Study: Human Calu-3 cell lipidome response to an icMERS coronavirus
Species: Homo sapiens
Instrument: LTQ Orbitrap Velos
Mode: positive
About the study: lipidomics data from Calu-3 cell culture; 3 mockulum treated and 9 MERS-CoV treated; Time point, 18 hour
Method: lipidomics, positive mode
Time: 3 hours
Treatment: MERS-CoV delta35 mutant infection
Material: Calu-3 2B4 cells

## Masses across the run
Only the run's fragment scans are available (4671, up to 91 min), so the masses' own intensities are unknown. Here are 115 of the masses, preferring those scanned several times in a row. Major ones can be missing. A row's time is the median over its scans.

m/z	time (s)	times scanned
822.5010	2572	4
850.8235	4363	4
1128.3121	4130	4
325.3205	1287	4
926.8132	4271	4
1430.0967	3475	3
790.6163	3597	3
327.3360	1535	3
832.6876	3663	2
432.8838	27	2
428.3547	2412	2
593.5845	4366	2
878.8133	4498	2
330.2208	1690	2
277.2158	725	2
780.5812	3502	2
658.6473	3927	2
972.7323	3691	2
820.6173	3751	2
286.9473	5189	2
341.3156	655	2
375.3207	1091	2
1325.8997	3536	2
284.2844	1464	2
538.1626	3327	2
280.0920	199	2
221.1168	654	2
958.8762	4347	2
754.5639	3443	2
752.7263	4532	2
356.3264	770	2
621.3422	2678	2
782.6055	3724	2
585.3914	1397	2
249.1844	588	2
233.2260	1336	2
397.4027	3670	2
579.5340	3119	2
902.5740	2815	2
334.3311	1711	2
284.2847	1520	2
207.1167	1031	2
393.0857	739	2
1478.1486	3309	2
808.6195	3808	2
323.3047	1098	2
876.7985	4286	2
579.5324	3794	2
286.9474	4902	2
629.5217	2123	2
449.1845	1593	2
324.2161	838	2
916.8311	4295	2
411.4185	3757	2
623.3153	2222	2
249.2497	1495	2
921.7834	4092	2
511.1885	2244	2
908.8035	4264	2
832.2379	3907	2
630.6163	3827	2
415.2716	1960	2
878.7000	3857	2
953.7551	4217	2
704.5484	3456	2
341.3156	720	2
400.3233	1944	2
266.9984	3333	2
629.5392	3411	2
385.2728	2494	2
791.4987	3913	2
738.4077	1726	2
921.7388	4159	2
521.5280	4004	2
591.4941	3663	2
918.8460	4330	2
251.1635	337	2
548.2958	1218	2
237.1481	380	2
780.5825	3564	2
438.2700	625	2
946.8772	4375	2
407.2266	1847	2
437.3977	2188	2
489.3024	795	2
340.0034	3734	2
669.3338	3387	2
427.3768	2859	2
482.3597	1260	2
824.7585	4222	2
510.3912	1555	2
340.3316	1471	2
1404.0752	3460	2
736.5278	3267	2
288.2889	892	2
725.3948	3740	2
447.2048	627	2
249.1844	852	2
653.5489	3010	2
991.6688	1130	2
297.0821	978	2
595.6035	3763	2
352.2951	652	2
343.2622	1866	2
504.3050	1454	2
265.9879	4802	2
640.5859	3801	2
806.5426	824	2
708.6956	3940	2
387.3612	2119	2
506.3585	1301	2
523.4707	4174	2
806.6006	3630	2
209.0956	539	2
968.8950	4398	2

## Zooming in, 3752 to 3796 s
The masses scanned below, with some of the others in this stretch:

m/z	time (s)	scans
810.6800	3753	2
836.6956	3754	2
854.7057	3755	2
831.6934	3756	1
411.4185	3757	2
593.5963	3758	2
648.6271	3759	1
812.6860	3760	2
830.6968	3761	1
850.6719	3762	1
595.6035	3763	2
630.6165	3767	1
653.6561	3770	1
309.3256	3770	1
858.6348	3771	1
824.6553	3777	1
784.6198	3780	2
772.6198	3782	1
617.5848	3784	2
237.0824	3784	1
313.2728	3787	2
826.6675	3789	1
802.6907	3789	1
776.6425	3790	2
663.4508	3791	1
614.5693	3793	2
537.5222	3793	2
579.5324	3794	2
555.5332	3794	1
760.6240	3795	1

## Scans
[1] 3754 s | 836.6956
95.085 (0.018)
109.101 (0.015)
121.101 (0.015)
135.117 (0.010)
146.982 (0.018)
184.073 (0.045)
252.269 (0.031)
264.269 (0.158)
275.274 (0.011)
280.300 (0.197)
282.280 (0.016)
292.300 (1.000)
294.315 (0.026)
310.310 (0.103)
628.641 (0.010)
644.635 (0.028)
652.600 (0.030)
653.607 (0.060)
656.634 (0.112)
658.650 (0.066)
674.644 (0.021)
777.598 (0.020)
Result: A weak lead: HexCer 44:3;O2, C50H93NO8, [M+H]+.
Assigned peaks: m/z 658.650 C44H84NO2+; m/z 656.634 C44H82NO2+; m/z 653.607 C41H81O5+; m/z 310.310 C20H40NO+; m/z 292.300 C20H38N+; m/z 280.300 C19H38N+; m/z 264.269 C18H34N+

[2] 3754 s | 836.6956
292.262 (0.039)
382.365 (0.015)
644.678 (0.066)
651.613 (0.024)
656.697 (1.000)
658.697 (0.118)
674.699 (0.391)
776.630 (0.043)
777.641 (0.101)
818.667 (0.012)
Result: The ion is C50H94NO8+. This scan alone may not settle the call.

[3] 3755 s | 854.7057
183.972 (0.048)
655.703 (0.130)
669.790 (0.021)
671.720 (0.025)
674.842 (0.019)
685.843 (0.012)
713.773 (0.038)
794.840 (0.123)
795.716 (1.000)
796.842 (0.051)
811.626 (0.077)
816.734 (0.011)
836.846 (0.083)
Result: Ion formula probably C50H96NO9+. Another ion of the same compound would help confirm this.

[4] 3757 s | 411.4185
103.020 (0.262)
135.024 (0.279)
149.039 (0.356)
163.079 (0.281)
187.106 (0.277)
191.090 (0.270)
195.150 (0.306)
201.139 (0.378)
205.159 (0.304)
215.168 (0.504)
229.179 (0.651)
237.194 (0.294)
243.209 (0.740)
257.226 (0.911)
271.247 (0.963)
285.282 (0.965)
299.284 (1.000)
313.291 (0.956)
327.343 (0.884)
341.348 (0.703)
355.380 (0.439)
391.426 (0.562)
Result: Ion formula probably C27H55O2+. This scan alone may not settle the call. Much of the strong signal is not assigned to this ion.

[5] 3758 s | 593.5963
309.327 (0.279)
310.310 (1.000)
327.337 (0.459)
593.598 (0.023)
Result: [M+H]+ of C38H76N2O2; probably CCCCCCCCCCCCCCCCCC(=O)NCCNC(=O)CCCCCCCCCCCCCCCCC or a near isomer.
Assigned peaks: m/z 593.598 precursor; m/z 327.337 C20H43N2O+; m/z 310.310 C20H40NO+; m/z 309.327 C20H41N2+

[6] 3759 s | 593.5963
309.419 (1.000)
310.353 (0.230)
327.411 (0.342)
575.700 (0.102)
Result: The ion is C38H77N2O2+. This scan alone may not settle the call. Much of the strong signal is not assigned to this ion.

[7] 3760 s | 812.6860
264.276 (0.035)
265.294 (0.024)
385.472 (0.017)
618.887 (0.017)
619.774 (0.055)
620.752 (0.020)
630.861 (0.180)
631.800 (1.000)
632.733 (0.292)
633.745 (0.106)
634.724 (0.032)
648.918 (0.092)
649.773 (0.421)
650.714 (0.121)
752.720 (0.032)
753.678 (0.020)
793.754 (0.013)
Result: Ion formula probably C48H92NO8+. The selected precursor is its M+2 isotope peak.

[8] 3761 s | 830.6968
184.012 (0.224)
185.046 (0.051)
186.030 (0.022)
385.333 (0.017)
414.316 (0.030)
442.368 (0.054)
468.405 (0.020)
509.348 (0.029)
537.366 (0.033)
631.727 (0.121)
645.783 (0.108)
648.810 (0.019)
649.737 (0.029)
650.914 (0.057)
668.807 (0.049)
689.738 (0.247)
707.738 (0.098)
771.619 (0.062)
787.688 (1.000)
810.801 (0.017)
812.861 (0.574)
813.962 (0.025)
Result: The ion is C48H97NO7P+. This scan alone may not settle the call.

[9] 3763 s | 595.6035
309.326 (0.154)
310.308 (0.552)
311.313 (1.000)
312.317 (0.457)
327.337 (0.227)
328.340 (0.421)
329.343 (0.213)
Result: Ion formula probably C38H77N2O2+. The selected precursor is its M+2 isotope peak.

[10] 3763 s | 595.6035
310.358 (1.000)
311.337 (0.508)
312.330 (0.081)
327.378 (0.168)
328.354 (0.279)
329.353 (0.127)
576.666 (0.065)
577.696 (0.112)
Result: Ion formula probably C38H77N2O2+. The selected precursor is its M+2 isotope peak.

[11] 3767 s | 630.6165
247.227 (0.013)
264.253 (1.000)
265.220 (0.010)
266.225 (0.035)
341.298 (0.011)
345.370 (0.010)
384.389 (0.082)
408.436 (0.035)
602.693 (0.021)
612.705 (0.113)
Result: The ion is C42H80NO2+. This scan alone may not settle the call. Much of the strong signal is not assigned to this ion.

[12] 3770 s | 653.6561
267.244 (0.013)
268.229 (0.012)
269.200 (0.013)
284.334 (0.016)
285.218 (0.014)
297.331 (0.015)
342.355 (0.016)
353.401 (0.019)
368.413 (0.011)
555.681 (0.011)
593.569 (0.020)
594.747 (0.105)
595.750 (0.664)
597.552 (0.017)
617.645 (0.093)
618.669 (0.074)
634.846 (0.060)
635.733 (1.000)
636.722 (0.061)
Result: Reads as inorganic or metal-containing ion.

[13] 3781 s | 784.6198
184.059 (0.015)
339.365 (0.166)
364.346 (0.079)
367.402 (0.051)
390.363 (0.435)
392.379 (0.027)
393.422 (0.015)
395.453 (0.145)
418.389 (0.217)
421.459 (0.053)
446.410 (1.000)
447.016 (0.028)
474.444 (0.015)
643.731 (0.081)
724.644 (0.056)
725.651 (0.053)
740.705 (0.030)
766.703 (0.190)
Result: Lipid PE O-40:3 (C45H86NO7P, [M+H]+); chains and positions are not fixed. This scan alone may not settle the call.
Assigned peaks: m/z 418.389 C24H52NO4+

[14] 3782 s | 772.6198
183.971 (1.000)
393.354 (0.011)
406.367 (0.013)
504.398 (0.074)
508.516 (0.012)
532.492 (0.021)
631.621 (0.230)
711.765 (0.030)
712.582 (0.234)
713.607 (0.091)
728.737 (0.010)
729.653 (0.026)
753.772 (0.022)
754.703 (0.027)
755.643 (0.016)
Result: Ion formula probably C44H87NO7P+. This scan alone may not settle the call. Much of the strong signal is not assigned to this ion.

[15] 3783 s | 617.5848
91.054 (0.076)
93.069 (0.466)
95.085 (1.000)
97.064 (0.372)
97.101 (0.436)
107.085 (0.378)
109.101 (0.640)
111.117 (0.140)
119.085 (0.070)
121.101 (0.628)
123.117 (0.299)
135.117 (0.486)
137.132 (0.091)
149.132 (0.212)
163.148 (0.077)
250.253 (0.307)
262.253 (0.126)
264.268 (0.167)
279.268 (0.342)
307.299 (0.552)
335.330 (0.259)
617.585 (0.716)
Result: Ion formula probably C41H77O3+. This scan alone may not settle the call.
Assigned peaks: m/z 617.585 precursor; m/z 335.330 C23H43O+; m/z 307.299 C21H39O+; m/z 279.268 C19H35O+; m/z 163.148 C12H19+; m/z 149.132 C11H17+; m/z 137.132 C10H17+; m/z 135.117 C10H15+; m/z 123.117 C9H15+; m/z 121.101 C9H13+; m/z 119.085 C9H11+; m/z 111.117 C8H15+; m/z 109.101 C8H13+; m/z 107.085 C8H11+; m/z 97.101 C7H13+; m/z 97.064 C6H9O+; m/z 95.085 C7H11+; m/z 93.069 C7H9+; m/z 91.054 C7H7+

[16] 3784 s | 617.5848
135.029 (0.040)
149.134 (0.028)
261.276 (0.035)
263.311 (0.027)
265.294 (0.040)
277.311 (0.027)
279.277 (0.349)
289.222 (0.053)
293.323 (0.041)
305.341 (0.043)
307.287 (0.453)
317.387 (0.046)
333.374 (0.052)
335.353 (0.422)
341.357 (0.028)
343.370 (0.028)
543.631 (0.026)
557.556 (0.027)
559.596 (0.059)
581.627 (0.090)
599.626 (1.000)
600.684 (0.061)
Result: Ion formula probably C41H77O3+. This scan alone may not settle the call. Much of the strong signal is not assigned to this ion.

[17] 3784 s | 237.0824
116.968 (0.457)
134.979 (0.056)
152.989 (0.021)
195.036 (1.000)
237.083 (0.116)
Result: Reads as inorganic or metal-containing ion.

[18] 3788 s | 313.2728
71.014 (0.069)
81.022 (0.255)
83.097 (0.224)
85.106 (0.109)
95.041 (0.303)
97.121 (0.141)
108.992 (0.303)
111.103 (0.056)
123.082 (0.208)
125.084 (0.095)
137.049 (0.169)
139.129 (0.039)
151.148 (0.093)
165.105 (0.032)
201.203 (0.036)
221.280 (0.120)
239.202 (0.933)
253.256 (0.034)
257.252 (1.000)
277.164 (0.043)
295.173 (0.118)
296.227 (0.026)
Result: Ion formula probably C19H37O3+. This scan alone may not settle the call. Much of the strong signal is not assigned to this ion.

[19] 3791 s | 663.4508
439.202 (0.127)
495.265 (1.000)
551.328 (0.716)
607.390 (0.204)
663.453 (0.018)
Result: [M+H]+ of C42H63O4P; probably Tris(2,4-di-tert-butylphenyl)phosphate, CC(C)(C)c1ccc(OP(=O)(Oc2ccc(C(C)(C)C)cc2C(C)(C)C)Oc2ccc(C(C)(C)C)cc2C(C)(C)C)c(C(C)(C)C)c1 or a near isomer. Likely class: Organic phosphoric acids and derivatives.
Candidates for C42H63O4P [M+H]+, with the chance of each: Tris(2,4-di-tert-butylphenyl)phosphate, CC(C)(C)c1ccc(OP(=O)(Oc2ccc(C(C)(C)C)cc2C(C)(C)C)Oc2ccc(C(C)(C)C)cc2C(C)(C)C)c(C(C)(C)C)c1 0.40; tris(3,5-ditert-butylphenyl) phosphate, CC(C)(C)c1cc(OP(=O)(Oc2cc(C(C)(C)C)cc(C(C)(C)C)c2)Oc2cc(C(C)(C)C)cc(C(C)(C)C)c2)cc(C(C)(C)C)c1 0.04; not listed 0.56
Assigned peaks: m/z 663.453 precursor; m/z 607.390 C38H56O4P+; m/z 551.328 C34H48O4P+; m/z 495.265 C30H40O4P+; m/z 439.202 C26H32O4P+

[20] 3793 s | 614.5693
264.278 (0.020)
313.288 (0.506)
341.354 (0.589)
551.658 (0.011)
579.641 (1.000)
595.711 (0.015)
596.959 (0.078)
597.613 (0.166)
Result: The ion is C37H76NO5+. This scan alone may not settle the call. Much of the strong signal is not assigned to this ion.

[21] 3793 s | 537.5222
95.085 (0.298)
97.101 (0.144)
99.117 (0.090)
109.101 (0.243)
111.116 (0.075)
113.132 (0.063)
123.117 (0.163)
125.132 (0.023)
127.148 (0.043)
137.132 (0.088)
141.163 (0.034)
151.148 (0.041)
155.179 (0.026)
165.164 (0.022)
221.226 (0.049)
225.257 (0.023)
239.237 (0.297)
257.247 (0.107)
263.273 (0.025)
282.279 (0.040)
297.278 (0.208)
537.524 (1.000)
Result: Ion formula probably C35H69O3+. Another ion of the same compound would help confirm this.
Assigned peaks: m/z 537.524 precursor; m/z 297.278 C19H37O2+; m/z 263.273 C19H35+; m/z 257.247 C16H33O2+; m/z 239.237 C16H31O+; m/z 225.257 C16H33+; m/z 221.226 C16H29+; m/z 165.164 C12H21+; m/z 155.179 C11H23+; m/z 151.148 C11H19+; m/z 141.163 C10H21+; m/z 137.132 C10H17+; m/z 127.148 C9H19+; m/z 125.132 C9H17+; m/z 123.117 C9H15+; m/z 113.132 C8H17+; m/z 111.116 C8H15+; m/z 109.101 C8H13+; m/z 99.117 C7H15+; m/z 97.101 C7H13+; m/z 95.085 C7H11+

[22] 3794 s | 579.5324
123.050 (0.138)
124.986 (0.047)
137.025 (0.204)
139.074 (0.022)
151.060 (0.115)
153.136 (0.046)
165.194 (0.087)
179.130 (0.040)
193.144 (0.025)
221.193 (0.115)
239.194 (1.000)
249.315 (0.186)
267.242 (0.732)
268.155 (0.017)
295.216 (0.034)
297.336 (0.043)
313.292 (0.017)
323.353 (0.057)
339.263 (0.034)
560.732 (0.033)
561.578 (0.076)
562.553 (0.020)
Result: Ion formula probably C37H71O4+. This scan alone may not settle the call.

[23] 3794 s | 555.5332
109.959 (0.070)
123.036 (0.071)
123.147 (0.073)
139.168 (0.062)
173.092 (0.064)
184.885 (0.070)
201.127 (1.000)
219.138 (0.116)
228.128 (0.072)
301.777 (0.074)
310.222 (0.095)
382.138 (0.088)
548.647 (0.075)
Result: Ion formula probably C35H71O4+. This scan alone may not settle the call.

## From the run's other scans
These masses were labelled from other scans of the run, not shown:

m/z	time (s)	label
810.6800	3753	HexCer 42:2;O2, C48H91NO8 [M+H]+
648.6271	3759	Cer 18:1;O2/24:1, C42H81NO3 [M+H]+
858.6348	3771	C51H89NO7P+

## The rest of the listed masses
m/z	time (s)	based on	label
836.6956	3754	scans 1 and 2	tentatively HexCer 44:3;O2, C50H93NO8 [M+H]+
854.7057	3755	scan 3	tentatively C50H96NO9+
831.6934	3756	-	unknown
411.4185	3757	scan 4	tentatively C27H55O2+ (the spectrum may be mixed)
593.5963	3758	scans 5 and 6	likely CCCCCCCCCCCCCCCCCC(=O)NCCNC(=O)CCCCCCCCCCCCCCCCC or an isomer, C38H76N2O2 [M+H]+, usually a lab contaminant
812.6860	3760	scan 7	perhaps an isotope peak of C48H92NO8+
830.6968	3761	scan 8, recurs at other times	probably C48H97NO7P+ (perhaps background, or a peak's tail)
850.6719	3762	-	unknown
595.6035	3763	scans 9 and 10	perhaps an isotope peak of C38H77N2O2+
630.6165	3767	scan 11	probably C42H80NO2+ (the spectrum may be mixed)
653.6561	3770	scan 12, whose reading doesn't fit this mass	unknown
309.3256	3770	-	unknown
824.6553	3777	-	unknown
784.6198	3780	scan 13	likely PE O-40:3, C45H86NO7P [M+H]+
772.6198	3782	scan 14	tentatively C44H87NO7P+ (the spectrum may be mixed)
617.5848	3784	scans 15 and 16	tentatively C41H77O3+
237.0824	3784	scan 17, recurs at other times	probably an inorganic or metal-containing ion (perhaps background, or a peak's tail)
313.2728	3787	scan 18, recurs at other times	tentatively C19H37O3+ (the spectrum may be mixed) (perhaps background, or a peak's tail)
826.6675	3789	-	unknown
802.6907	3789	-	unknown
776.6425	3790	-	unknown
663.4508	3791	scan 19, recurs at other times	likely Tris(2,4-di-tert-butylphenyl)phosphate or an isomer, C42H63O4P [M+H]+, usually a lab contaminant (perhaps background, or a peak's tail)
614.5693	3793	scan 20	probably C37H76NO5+ (the spectrum may be mixed)
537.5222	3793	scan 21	tentatively C35H69O3+
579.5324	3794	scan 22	tentatively C37H71O4+
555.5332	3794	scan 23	tentatively C35H71O4+
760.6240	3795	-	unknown